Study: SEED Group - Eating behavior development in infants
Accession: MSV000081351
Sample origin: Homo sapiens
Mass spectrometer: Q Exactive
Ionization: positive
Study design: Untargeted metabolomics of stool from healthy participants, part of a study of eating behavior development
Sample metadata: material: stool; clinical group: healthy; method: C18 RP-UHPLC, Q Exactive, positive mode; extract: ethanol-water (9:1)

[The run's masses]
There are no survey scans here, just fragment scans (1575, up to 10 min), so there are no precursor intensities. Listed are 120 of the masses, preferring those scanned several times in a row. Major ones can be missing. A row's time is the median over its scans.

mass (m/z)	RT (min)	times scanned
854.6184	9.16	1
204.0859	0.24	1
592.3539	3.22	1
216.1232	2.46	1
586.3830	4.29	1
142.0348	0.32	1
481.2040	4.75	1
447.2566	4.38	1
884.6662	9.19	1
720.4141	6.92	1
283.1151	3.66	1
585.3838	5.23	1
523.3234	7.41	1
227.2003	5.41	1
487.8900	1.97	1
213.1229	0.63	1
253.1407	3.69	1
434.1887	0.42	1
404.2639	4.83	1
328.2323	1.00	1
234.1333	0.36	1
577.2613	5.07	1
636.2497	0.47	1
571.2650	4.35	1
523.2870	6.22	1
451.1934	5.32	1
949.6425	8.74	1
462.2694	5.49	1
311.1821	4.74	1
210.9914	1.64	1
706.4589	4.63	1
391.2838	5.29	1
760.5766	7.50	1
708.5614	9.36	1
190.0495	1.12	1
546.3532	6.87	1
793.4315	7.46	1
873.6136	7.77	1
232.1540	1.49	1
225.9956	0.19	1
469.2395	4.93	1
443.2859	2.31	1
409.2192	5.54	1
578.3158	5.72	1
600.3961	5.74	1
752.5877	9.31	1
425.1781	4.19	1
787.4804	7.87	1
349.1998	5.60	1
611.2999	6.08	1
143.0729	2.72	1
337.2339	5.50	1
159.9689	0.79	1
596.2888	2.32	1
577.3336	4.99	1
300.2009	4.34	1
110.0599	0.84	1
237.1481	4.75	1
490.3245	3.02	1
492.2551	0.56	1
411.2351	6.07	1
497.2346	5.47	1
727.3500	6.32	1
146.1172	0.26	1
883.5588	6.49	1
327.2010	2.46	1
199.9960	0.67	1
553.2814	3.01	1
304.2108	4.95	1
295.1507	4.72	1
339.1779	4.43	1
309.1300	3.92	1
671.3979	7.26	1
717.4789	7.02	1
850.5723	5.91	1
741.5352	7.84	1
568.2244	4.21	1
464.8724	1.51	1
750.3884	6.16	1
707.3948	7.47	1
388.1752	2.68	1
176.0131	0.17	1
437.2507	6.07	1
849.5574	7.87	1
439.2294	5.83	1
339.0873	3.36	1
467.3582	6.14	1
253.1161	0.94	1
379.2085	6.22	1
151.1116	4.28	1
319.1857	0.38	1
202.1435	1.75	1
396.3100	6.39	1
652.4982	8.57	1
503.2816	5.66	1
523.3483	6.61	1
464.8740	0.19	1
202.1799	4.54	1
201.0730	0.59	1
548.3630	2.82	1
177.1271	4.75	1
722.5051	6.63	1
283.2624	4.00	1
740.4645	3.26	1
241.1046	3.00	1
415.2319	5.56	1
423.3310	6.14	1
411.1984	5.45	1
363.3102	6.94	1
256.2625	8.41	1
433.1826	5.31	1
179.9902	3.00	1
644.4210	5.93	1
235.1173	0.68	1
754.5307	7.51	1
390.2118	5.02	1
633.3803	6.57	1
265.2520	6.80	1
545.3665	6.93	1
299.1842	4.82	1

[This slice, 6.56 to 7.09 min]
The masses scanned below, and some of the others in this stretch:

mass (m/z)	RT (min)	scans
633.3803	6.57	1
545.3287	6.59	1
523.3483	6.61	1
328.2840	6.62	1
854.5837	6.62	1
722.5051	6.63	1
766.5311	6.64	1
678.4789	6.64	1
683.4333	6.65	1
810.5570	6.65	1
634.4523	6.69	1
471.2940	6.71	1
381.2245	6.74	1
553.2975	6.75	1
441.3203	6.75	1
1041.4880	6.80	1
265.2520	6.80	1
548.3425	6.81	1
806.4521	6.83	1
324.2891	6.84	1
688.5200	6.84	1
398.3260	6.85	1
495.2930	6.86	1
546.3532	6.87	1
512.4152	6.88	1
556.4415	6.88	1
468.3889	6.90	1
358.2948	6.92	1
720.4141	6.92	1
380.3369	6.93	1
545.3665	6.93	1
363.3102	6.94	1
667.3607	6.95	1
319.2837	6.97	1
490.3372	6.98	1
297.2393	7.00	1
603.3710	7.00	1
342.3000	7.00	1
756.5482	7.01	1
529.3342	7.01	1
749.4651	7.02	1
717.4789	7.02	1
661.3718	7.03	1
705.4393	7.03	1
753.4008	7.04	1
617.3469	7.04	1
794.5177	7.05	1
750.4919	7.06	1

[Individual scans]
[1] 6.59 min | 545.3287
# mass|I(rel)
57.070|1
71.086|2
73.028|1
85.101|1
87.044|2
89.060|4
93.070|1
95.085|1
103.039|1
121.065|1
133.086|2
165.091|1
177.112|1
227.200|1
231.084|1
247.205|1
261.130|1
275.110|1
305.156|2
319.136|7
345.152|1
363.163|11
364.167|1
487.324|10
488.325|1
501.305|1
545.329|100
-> Tentatively CCCCCCCCCCCC(=O)OCCOCCOCCOCCOCCOCCOCC(=O)O or a related isomer (C26H50O10, [M+Na]+). (p = 0.66).
Peaks:
  57.070 C4H9+
  71.086 C5H11+
  73.028 C3H5O2+
  85.101 C6H13+
  87.044 C4H7O2+
  89.060 C4H9O2+
  93.070 C7H9+
  95.085 C7H11+
  103.039 C4H7O3+
  121.065 C8H9O+
  165.091 C10H13O2+
  177.112 C8H17O4+
  227.200 C14H27O2+
  231.084 C8H16NaO6+
  247.205 C17H27O+
  261.130 C10H22NaO6+
  275.110 C10H20NaO7+
  305.156 C12H26NaO7+
  319.136 C12H24NaO8+
  345.152 C14H26NaO8+
  363.163 C14H28NaO9+ loss of C12H22O
  487.324 C24H48NaO8+ loss of C2H2O2
  545.329 C26H50NaO10+ precursor

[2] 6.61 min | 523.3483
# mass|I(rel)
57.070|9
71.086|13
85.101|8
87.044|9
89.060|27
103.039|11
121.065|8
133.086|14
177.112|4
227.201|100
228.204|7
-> Comes out with scan 1, and together they fit one molecule, C26H50O10, as [M+Na]+ there and [M+H]+ here. So this ion is probably C26H51O10+.
Peaks:
  57.070 C4H9+
  71.086 C5H11+
  85.101 C6H13+
  87.044 C4H7O2+
  89.060 C4H9O2+
  103.039 C4H7O3+
  121.065 C8H9O+
  177.112 C8H17O4+
  227.201 C14H27O2+

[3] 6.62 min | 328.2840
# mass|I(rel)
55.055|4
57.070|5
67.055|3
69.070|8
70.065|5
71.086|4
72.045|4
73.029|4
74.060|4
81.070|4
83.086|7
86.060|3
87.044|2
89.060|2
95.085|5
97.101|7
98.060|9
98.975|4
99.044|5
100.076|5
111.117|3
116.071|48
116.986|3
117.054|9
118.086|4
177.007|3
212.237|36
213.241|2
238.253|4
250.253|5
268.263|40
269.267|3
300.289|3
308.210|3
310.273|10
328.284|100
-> Ion formula C19H38NO3+; adduct and structure open. (p = 0.95).
Peaks:
  55.055 C4H7+
  57.070 C4H9+
  67.055 C5H7+
  69.070 C5H9+
  70.065 C4H8N+
  71.086 C5H11+
  72.045 C3H6NO+
  73.029 C3H5O2+
  74.060 C3H8NO+
  81.070 C6H9+
  83.086 C6H11+
  86.060 C4H8NO+
  87.044 C4H7O2+
  95.085 C7H11+
  97.101 C7H13+
  98.060 C5H8NO+
  99.044 C5H7O2+
  100.076 C5H10NO+
  111.117 C8H15+
  116.071 C5H10NO2+
  117.054 C5H9O3+
  118.086 C5H12NO2+
  212.237 C14H30N+ loss of C5H8O3
  238.253 C16H32N+ loss of C3H6O3
  250.253 C17H32N+ loss of C2H6O3
  268.263 C17H34NO+ loss of C2H4O2
  300.289 C18H38NO2+ loss of CO
  310.273 C19H36NO2+ loss of H2O
  328.284 C19H38NO3+ precursor

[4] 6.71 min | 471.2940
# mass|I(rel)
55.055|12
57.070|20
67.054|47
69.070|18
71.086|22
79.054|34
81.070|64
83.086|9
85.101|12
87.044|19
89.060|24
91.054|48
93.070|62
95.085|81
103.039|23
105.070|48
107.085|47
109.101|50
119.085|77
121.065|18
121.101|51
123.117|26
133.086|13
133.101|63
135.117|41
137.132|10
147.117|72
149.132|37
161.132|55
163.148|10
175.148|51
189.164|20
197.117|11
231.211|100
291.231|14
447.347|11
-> C25H43O8+; most likely C25H42O8 as [M+H]+. No structure assigned. (p = 0.81).
Possible structures for C25H42O8 [M+H]+ (probability):
  methyl (E,9S,12S,13S)-9,12,13-triacetyloxyoctadec-10-enoate, CCCCCC(OC(C)=O)C(C=CC(CCCCCCCC(=O)OC)OC(C)=O)OC(C)=O 0.18
  methyl 11,12,15-triacetyloxyoctadec-13-enoate, CCCC(C=CC(OC(C)=O)C(CCCCCCCCCC(=O)OC)OC(C)=O)OC(C)=O 0.09
  something else 0.73
Peaks:
  55.055 C4H7+
  57.070 C4H9+
  67.054 C5H7+
  69.070 C5H9+
  71.086 C5H11+
  79.054 C6H7+
  81.070 C6H9+
  83.086 C6H11+
  85.101 C6H13+
  87.044 C4H7O2+
  89.060 C4H9O2+
  91.054 C7H7+
  93.070 C7H9+
  95.085 C7H11+
  103.039 C4H7O3+
  105.070 C8H9+
  107.085 C8H11+
  109.101 C8H13+
  119.085 C9H11+
  121.065 C8H9O+
  121.101 C9H13+
  123.117 C9H15+
  135.117 C10H15+
  137.132 C10H17+
  147.117 C11H15+
  149.132 C11H17+
  161.132 C12H17+
  163.148 C12H19+
  175.148 C13H19+
  189.164 C14H21+
  197.117 C11H17O3+
  231.211 C17H27+
  291.231 C19H31O2+ loss of C6H12O6

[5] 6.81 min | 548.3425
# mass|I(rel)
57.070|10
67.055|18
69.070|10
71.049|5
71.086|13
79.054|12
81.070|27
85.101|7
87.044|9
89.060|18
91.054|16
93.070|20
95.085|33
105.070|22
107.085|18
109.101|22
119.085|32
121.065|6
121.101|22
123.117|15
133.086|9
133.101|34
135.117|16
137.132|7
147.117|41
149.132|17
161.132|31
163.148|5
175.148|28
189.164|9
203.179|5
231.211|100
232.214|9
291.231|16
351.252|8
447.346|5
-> Best ion formula, uncertain: C27H50NO10+. (p = 0.56).
Peaks:
  57.070 C4H9+
  67.055 C5H7+
  69.070 C5H9+
  71.049 C4H7O+
  71.086 C5H11+
  79.054 C6H7+
  81.070 C6H9+
  85.101 C6H13+
  87.044 C4H7O2+
  89.060 C4H9O2+
  91.054 C7H7+
  93.070 C7H9+
  95.085 C7H11+
  105.070 C8H9+
  107.085 C8H11+
  109.101 C8H13+
  119.085 C9H11+
  121.065 C8H9O+
  121.101 C9H13+
  123.117 C9H15+
  135.117 C10H15+
  137.132 C10H17+
  147.117 C11H15+
  149.132 C11H17+
  161.132 C12H17+
  163.148 C12H19+
  175.148 C13H19+
  189.164 C14H21+
  203.179 C15H23+
  231.211 C17H27+
  291.231 C19H31O2+
  351.252 C21H35O4+ loss of C6H15NO6

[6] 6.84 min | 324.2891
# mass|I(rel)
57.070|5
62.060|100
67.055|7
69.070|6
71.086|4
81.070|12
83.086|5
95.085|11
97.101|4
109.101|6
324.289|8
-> Lipid NAE 18:2 (C20H37NO2, [M+H]+); chains and positions are not fixed. (p = 0.97).
Peaks:
  57.070 C4H9+
  62.060 C2H8NO+
  67.055 C5H7+
  69.070 C5H9+
  71.086 C5H11+
  81.070 C6H9+
  83.086 C6H11+
  95.085 C7H11+
  97.101 C7H13+
  109.101 C8H13+
  324.289 C20H38NO2+ precursor

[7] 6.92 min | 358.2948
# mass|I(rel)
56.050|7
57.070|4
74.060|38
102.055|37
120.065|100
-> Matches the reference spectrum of Thr-C16:0. Formula C20H39NO4, ion [M+H]+, structure CCCCCCCCCCCCCCCC(=O)NC(C(=O)O)C(C)O. Could also be CCCCCCCCCCCCCCCC(=O)NC(CCO)C(=O)O.
Peaks:
  56.050 C3H6N+
  57.070 C4H9+
  74.060 C3H8NO+
  102.055 C4H8NO2+
  120.065 C4H10NO3+

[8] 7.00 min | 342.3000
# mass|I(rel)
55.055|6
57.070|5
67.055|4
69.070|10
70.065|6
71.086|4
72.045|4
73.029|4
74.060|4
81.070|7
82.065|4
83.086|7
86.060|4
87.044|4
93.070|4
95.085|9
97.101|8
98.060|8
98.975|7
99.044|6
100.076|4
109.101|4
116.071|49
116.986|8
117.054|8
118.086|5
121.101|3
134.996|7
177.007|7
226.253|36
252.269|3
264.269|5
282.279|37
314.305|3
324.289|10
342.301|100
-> Ion formula C20H40NO3+; adduct and structure open. (p = 0.97).
Peaks:
  55.055 C4H7+
  57.070 C4H9+
  67.055 C5H7+
  69.070 C5H9+
  70.065 C4H8N+
  71.086 C5H11+
  72.045 C3H6NO+
  73.029 C3H5O2+
  74.060 C3H8NO+
  81.070 C6H9+
  82.065 C5H8N+
  83.086 C6H11+
  86.060 C4H8NO+
  87.044 C4H7O2+
  93.070 C7H9+
  95.085 C7H11+
  97.101 C7H13+
  98.060 C5H8NO+
  99.044 C5H7O2+
  100.076 C5H10NO+
  109.101 C8H13+
  116.071 C5H10NO2+
  117.054 C5H9O3+
  118.086 C5H12NO2+
  121.101 C9H13+
  226.253 C15H32N+ loss of C5H8O3
  252.269 C17H34N+ loss of C3H6O3
  264.269 C18H34N+ loss of C2H6O3
  282.279 C18H36NO+ loss of C2H4O2
  314.305 C19H40NO2+ loss of CO
  324.289 C20H38NO2+ loss of H2O
  342.301 C20H40NO3+ precursor

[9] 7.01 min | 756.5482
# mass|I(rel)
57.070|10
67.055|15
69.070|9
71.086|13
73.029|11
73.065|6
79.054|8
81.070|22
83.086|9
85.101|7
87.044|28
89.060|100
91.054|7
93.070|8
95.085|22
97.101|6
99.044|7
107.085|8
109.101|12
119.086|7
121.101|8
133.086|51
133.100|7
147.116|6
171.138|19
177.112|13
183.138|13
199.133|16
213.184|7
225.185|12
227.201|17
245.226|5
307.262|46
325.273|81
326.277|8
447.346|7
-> Best ion formula, uncertain: C38H78NO13+. (p = 0.53).
Possible structures for C38H74O13 [M+NH4]+ (probability):
  CCCCCCC(O)CC=CCCCCCCCC(=O)OCCOCCOCCOCCOCCOCCOCCOCCOCCOCCO (in silico) 0.11
  something else 0.89
Peaks:
  57.070 C4H9+
  67.055 C5H7+
  69.070 C5H9+
  71.086 C5H11+
  73.029 C3H5O2+
  73.065 C4H9O+
  79.054 C6H7+
  81.070 C6H9+
  83.086 C6H11+
  85.101 C6H13+
  87.044 C4H7O2+
  89.060 C4H9O2+
  91.054 C7H7+
  93.070 C7H9+
  95.085 C7H11+
  97.101 C7H13+
  99.044 C5H7O2+
  107.085 C8H11+
  109.101 C8H13+
  119.086 C9H11+
  121.101 C9H13+
  147.116 C11H15+
  171.138 C10H19O2+
  177.112 C8H17O4+
  183.138 C11H19O2+
  199.133 C11H19O3+
  213.184 C13H25O2+
  225.185 C14H25O2+
  227.201 C14H27O2+
  245.226 C18H29+
  307.262 C20H35O2+
  325.273 C20H37O3+

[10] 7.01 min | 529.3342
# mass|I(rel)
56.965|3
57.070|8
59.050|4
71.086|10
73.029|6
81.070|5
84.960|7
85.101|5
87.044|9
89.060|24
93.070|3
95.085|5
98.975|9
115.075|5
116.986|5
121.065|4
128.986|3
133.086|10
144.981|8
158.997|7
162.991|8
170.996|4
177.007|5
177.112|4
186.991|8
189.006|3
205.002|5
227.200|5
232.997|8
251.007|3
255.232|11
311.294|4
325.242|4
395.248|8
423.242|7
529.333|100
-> Best ion formula, uncertain: C26H50NaO9+.

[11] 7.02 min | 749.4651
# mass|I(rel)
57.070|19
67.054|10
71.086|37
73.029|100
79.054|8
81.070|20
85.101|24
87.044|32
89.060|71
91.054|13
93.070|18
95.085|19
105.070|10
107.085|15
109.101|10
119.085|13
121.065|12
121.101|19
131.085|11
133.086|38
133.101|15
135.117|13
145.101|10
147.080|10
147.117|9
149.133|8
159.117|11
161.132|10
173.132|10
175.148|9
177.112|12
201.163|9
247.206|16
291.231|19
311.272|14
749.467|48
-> C36H70NaO14+; most likely C36H70O14 as [M+Na]+. No structure assigned. This ion alone may not settle the call. (p = 0.78).
Peaks:
  57.070 C4H9+
  67.054 C5H7+
  71.086 C5H11+
  73.029 C3H5O2+
  79.054 C6H7+
  81.070 C6H9+
  85.101 C6H13+
  87.044 C4H7O2+
  89.060 C4H9O2+
  91.054 C7H7+
  93.070 C7H9+
  95.085 C7H11+
  105.070 C8H9+
  107.085 C8H11+
  109.101 C8H13+
  119.085 C9H11+
  121.065 C8H9O+
  121.101 C9H13+
  131.085 C10H11+
  135.117 C10H15+
  145.101 C11H13+
  147.080 C10H11O+
  147.117 C11H15+
  149.133 C11H17+
  159.117 C12H15+
  161.132 C12H17+
  173.132 C13H17+
  175.148 C13H19+
  177.112 C8H17O4+
  201.163 C15H21+
  247.206 C17H27O+
  291.231 C19H31O2+
  749.467 C36H70NaO14+ precursor

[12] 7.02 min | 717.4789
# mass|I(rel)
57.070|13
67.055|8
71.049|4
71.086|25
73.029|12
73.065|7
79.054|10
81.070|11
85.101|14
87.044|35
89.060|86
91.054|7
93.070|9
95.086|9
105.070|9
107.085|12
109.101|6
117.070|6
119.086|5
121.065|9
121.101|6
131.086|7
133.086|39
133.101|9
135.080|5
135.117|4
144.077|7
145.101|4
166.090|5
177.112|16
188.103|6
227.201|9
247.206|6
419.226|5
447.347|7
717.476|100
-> Formula candidates: C38H69O12+, score 0.39. By mass alone: 145.101 C11H13+, 144.077 C5H10N3O2+, 135.080 C9H11O+, 131.086 C10H11+, 121.101 C9H13+, 121.065 C8H9O+, 119.086 C9H11+, 117.070 C9H9+, 109.101 C8H13+, 107.085 C8H11+, 105.070 C8H9+, 95.086 C7H11+, 93.070 C7H9+, 91.054 C7H7+, 89.060 C4H9O2+, 87.044 C4H7O2+, 85.101 C6H13+, 81.070 C6H9+, 79.054 C6H7+, 73.065 C4H9O+, 73.029 C3H5O2+, 71.086 C5H11+, 71.049 C4H7O+, 67.055 C5H7+, 57.070 C4H9+. Possible markers: 89.060 (polyethylene glycol unit).

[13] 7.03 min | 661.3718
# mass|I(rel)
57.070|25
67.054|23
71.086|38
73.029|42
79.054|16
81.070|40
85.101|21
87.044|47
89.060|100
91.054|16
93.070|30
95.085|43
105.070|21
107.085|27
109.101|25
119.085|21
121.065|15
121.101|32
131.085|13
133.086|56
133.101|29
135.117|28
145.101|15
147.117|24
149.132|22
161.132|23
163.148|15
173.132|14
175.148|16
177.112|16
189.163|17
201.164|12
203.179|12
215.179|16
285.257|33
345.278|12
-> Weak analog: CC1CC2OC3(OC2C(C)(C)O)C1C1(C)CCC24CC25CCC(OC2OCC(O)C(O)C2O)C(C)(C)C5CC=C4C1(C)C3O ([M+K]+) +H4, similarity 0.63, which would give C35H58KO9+. Formula candidates: C40H53O8+, score 0.62; C33H58O11P+, score 0.09. If right, neutral C40H52O8, [M+H]+. Assuming C40H53O8+: peaks explained: 345.278 C23H37O2+, 285.257 C21H33+, 215.179 C16H23+, 203.179 C15H23+, 201.164 C15H21+, 189.163 C14H21+, 175.148 C13H19+, 173.132 C13H17+, 163.148 C12H19+, 161.132 C12H17+, 149.132 C11H17+, 147.117 C11H15+, 145.101 C11H13+, 135.117 C10H15+, 131.085 C10H11+, 121.101 C9H13+, 121.065 C8H9O+, 119.085 C9H11+, 109.101 C8H13+, 107.085 C8H11+, 105.070 C8H9+, 95.085 C7H11+, 93.070 C7H9+, 91.054 C7H7+, 87.044 C4H7O2+, 85.101 C6H13+, 81.070 C6H9+, 79.054 C6H7+, 73.029 C3H5O2+, 71.086 C5H11+, 67.054 C5H7+, 57.070 C4H9+.

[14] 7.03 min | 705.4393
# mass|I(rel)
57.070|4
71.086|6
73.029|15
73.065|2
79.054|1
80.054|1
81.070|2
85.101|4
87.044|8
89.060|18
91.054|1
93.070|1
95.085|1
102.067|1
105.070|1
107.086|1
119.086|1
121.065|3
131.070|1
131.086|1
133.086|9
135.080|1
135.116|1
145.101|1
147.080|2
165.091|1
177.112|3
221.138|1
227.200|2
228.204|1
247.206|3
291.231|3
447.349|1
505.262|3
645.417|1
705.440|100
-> Best ion formula, uncertain: C34H66NaO13+. A better scan would help confirm this. (p = 0.80).
Possible structures for C34H66O13 [M+Na]+ (probability):
  CCCCCCCCCCCCCC(=O)OCCOCCOCCOCCOCCOCCOCCOCCOCCOCC(=O)O (in silico) 0.07
  CCCCCCCCCCCC(=O)OCCOCCOCCOCCOCCOCCOCCOCCOCCOCCOC(C)=O 0.03
  something else 0.90
Peaks:
  57.070 C4H9+
  71.086 C5H11+
  73.029 C3H5O2+
  73.065 C4H9O+
  79.054 C6H7+
  81.070 C6H9+
  85.101 C6H13+
  87.044 C4H7O2+
  89.060 C4H9O2+
  91.054 C7H7+
  93.070 C7H9+
  95.085 C7H11+
  105.070 C8H9+
  107.086 C8H11+
  119.086 C9H11+
  121.065 C8H9O+
  131.070 C6H11O3+
  131.086 C10H11+
  135.080 C9H11O+
  135.116 C10H15+
  145.101 C11H13+
  147.080 C10H11O+
  165.091 C10H13O2+
  177.112 C8H17O4+
  221.138 C10H21O5+
  227.200 C14H27O2+
  247.206 C17H27O+
  291.231 C19H31O2+
  505.262 C22H42NaO11+
  645.417 C32H62NaO11+ loss of C2H4O2
  705.440 C34H66NaO13+ precursor

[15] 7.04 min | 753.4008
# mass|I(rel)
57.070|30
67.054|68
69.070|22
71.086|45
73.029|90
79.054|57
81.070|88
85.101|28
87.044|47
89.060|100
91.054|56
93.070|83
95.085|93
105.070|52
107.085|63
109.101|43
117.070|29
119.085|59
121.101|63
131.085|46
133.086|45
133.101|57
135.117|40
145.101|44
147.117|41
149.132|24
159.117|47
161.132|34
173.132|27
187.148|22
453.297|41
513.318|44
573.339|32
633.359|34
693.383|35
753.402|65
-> Formula candidates: C34H61N2O16+, score 0.26. Precursor loses C6H12O6 to 573.339. By mass alone: 173.132 C13H17+, 161.132 C12H17+, 159.117 C12H15+, 149.132 C11H17+, 147.117 C11H15+, 145.101 C11H13+, 135.117 C10H15+, 131.085 C10H11+, 121.101 C9H13+, 119.085 C9H11+, 117.070 C9H9+, 109.101 C8H13+, 107.085 C8H11+, 105.070 C8H9+, 95.085 C7H11+, 93.070 C7H9+, 91.054 C7H7+, 89.060 C4H9O2+, 87.044 C4H7O2+, 85.101 C6H13+, 81.070 C6H9+, 79.054 C6H7+, 73.029 C3H5O2+, 71.086 C5H11+, 69.070 C5H9+, 67.054 C5H7+, 57.070 C4H9+. Possible markers: 91.054 (benzyl or tropylium), 89.060 (polyethylene glycol unit).

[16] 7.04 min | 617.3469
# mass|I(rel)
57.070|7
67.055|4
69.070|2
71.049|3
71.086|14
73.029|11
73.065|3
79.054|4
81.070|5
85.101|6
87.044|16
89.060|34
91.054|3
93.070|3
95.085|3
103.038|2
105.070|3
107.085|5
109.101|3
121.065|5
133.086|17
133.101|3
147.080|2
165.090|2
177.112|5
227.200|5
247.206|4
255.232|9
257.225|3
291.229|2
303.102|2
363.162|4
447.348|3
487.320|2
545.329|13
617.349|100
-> By mass alone: 121.065 C8H9O+, 109.101 C8H13+, 107.085 C8H11+, 105.070 C8H9+, 103.038 C4H7O3+, 95.085 C7H11+, 93.070 C7H9+, 91.054 C7H7+, 89.060 C4H9O2+, 87.044 C4H7O2+, 85.101 C6H13+, 81.070 C6H9+, 79.054 C6H7+, 73.065 C4H9O+, 73.029 C3H5O2+, 71.086 C5H11+, 71.049 C4H7O+, 69.070 C5H9+, 67.055 C5H7+, 57.070 C4H9+. Possible markers: 89.060 (polyethylene glycol unit).

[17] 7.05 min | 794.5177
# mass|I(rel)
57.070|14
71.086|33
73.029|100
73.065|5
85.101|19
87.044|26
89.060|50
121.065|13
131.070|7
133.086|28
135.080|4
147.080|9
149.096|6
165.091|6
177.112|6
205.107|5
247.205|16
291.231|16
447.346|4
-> By mass alone: 149.096 C10H13O+, 131.070 C6H11O3+, 121.065 C8H9O+, 89.060 C4H9O2+, 87.044 C4H7O2+, 85.101 C6H13+, 73.029 C3H5O2+, 71.086 C5H11+, 57.070 C4H9+. Possible markers: 89.060 (polyethylene glycol unit).

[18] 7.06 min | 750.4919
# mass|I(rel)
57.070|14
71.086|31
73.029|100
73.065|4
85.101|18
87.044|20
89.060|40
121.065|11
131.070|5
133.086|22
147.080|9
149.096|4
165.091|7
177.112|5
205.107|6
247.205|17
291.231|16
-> By mass alone: 131.070 C6H11O3+, 121.065 C8H9O+, 89.060 C4H9O2+, 87.044 C4H7O2+, 85.101 C6H13+, 73.029 C3H5O2+, 71.086 C5H11+, 57.070 C4H9+. Possible markers: 89.060 (polyethylene glycol unit).

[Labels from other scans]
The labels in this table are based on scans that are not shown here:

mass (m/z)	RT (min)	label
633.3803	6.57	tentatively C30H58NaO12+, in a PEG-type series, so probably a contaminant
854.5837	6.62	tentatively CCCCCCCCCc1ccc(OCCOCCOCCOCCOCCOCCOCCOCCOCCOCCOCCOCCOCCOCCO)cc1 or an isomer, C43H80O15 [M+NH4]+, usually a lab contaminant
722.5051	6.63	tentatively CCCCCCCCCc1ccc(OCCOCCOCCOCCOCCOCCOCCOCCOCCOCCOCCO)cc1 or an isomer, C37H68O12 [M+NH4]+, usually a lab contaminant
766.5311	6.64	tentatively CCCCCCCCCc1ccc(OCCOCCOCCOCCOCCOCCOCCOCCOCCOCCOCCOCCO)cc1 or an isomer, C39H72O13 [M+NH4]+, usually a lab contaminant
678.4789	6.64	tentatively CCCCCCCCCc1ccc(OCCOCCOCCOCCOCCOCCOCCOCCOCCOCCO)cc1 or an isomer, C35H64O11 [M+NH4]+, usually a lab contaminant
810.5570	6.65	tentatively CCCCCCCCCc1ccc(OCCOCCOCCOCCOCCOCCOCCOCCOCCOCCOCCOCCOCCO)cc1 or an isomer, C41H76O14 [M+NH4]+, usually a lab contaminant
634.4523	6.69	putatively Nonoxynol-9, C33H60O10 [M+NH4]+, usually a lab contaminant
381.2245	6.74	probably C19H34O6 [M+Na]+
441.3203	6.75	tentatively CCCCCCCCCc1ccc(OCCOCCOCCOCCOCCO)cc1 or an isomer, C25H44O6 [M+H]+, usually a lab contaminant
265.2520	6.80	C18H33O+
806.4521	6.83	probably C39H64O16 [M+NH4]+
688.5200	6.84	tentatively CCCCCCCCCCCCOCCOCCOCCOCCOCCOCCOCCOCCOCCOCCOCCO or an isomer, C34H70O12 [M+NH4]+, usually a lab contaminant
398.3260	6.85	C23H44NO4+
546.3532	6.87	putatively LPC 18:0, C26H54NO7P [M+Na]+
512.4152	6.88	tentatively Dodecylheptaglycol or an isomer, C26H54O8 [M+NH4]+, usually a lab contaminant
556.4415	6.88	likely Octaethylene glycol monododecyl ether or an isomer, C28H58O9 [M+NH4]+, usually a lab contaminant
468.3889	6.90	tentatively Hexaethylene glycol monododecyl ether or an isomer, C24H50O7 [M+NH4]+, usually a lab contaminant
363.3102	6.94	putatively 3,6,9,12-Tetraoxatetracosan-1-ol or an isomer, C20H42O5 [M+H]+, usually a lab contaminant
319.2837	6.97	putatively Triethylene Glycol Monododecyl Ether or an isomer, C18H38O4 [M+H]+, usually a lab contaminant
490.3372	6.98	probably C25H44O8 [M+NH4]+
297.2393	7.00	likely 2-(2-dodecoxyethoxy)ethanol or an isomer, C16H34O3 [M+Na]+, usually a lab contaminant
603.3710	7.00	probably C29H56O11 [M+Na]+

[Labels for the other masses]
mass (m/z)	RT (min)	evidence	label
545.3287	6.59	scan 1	tentatively CCCCCCCCCCCC(=O)OCCOCCOCCOCCOCCOCCOCC(=O)O or an isomer, C26H50O10 [M+Na]+, usually a lab contaminant
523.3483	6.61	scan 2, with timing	probably [M+H]+ of the molecule that gives 545.3287 (tentatively CCCCCCCCCCCC(=O)OCCOCCOCCOCCOCCOCCOCC(=O)O or an isomer), usually a lab contaminant
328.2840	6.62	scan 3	C19H38NO3+
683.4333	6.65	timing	probably [M+Na]+ of the molecule that gives 678.4789 (C35H64O11), usually a lab contaminant
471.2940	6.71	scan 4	probably C25H42O8 [M+H]+
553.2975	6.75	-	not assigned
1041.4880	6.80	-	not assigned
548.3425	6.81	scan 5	tentatively C27H50NO10+
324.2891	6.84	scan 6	NAE 18:2, C20H37NO2 [M+H]+
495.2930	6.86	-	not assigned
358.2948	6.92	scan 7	putatively Thr-C16:0 or an isomer, C20H39NO4 [M+H]+
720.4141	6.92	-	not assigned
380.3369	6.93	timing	probably [M+NH4]+ of the molecule that gives 363.3102 (putatively 3,6,9,12-Tetraoxatetracosan-1-ol or an isomer), usually a lab contaminant
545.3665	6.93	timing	probably [M+H-2H2O]+ of the molecule that gives 603.3710 (C29H56O11)
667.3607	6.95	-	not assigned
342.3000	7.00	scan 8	C20H40NO3+
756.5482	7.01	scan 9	tentatively C38H78NO13+
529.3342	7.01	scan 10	tentatively C26H50NaO9+
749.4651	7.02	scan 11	probably C36H70O14 [M+Na]+, in a PEG-type series, so probably a contaminant
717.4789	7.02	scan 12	not assigned
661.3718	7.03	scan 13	not assigned
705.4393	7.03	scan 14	tentatively C34H66NaO13+, in a PEG-type series, so probably a contaminant
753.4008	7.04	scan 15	not assigned
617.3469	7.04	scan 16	not assigned
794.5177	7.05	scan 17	not assigned
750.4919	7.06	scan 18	not assigned

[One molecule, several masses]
- At 6.59 min, 2 masses probably come from one molecule, tentatively CCCCCCCCCCCC(=O)OCCOCCOCCOCCOCCOCCOCC(=O)O or an isomer (C26H50O10), usually a lab contaminant: 545.3287 [M+Na]+ and 523.3483 [M+H]+.
- At 6.64 min, 2 masses probably come from one molecule, tentatively CCCCCCCCCc1ccc(OCCOCCOCCOCCOCCOCCOCCOCCOCCOCCO)cc1 or an isomer (C35H64O11), usually a lab contaminant: 678.4789 [M+NH4]+ and 683.4333 [M+Na]+.
- At 6.94 min, 2 masses probably come from one molecule, putatively 3,6,9,12-Tetraoxatetracosan-1-ol or an isomer (C20H42O5), usually a lab contaminant: 363.3102 [M+H]+ and 380.3369 [M+NH4]+.
- At 7.00 min, 2 masses probably come from one molecule, C29H56O11: 603.3710 [M+Na]+ and 545.3665 [M+H-2H2O]+.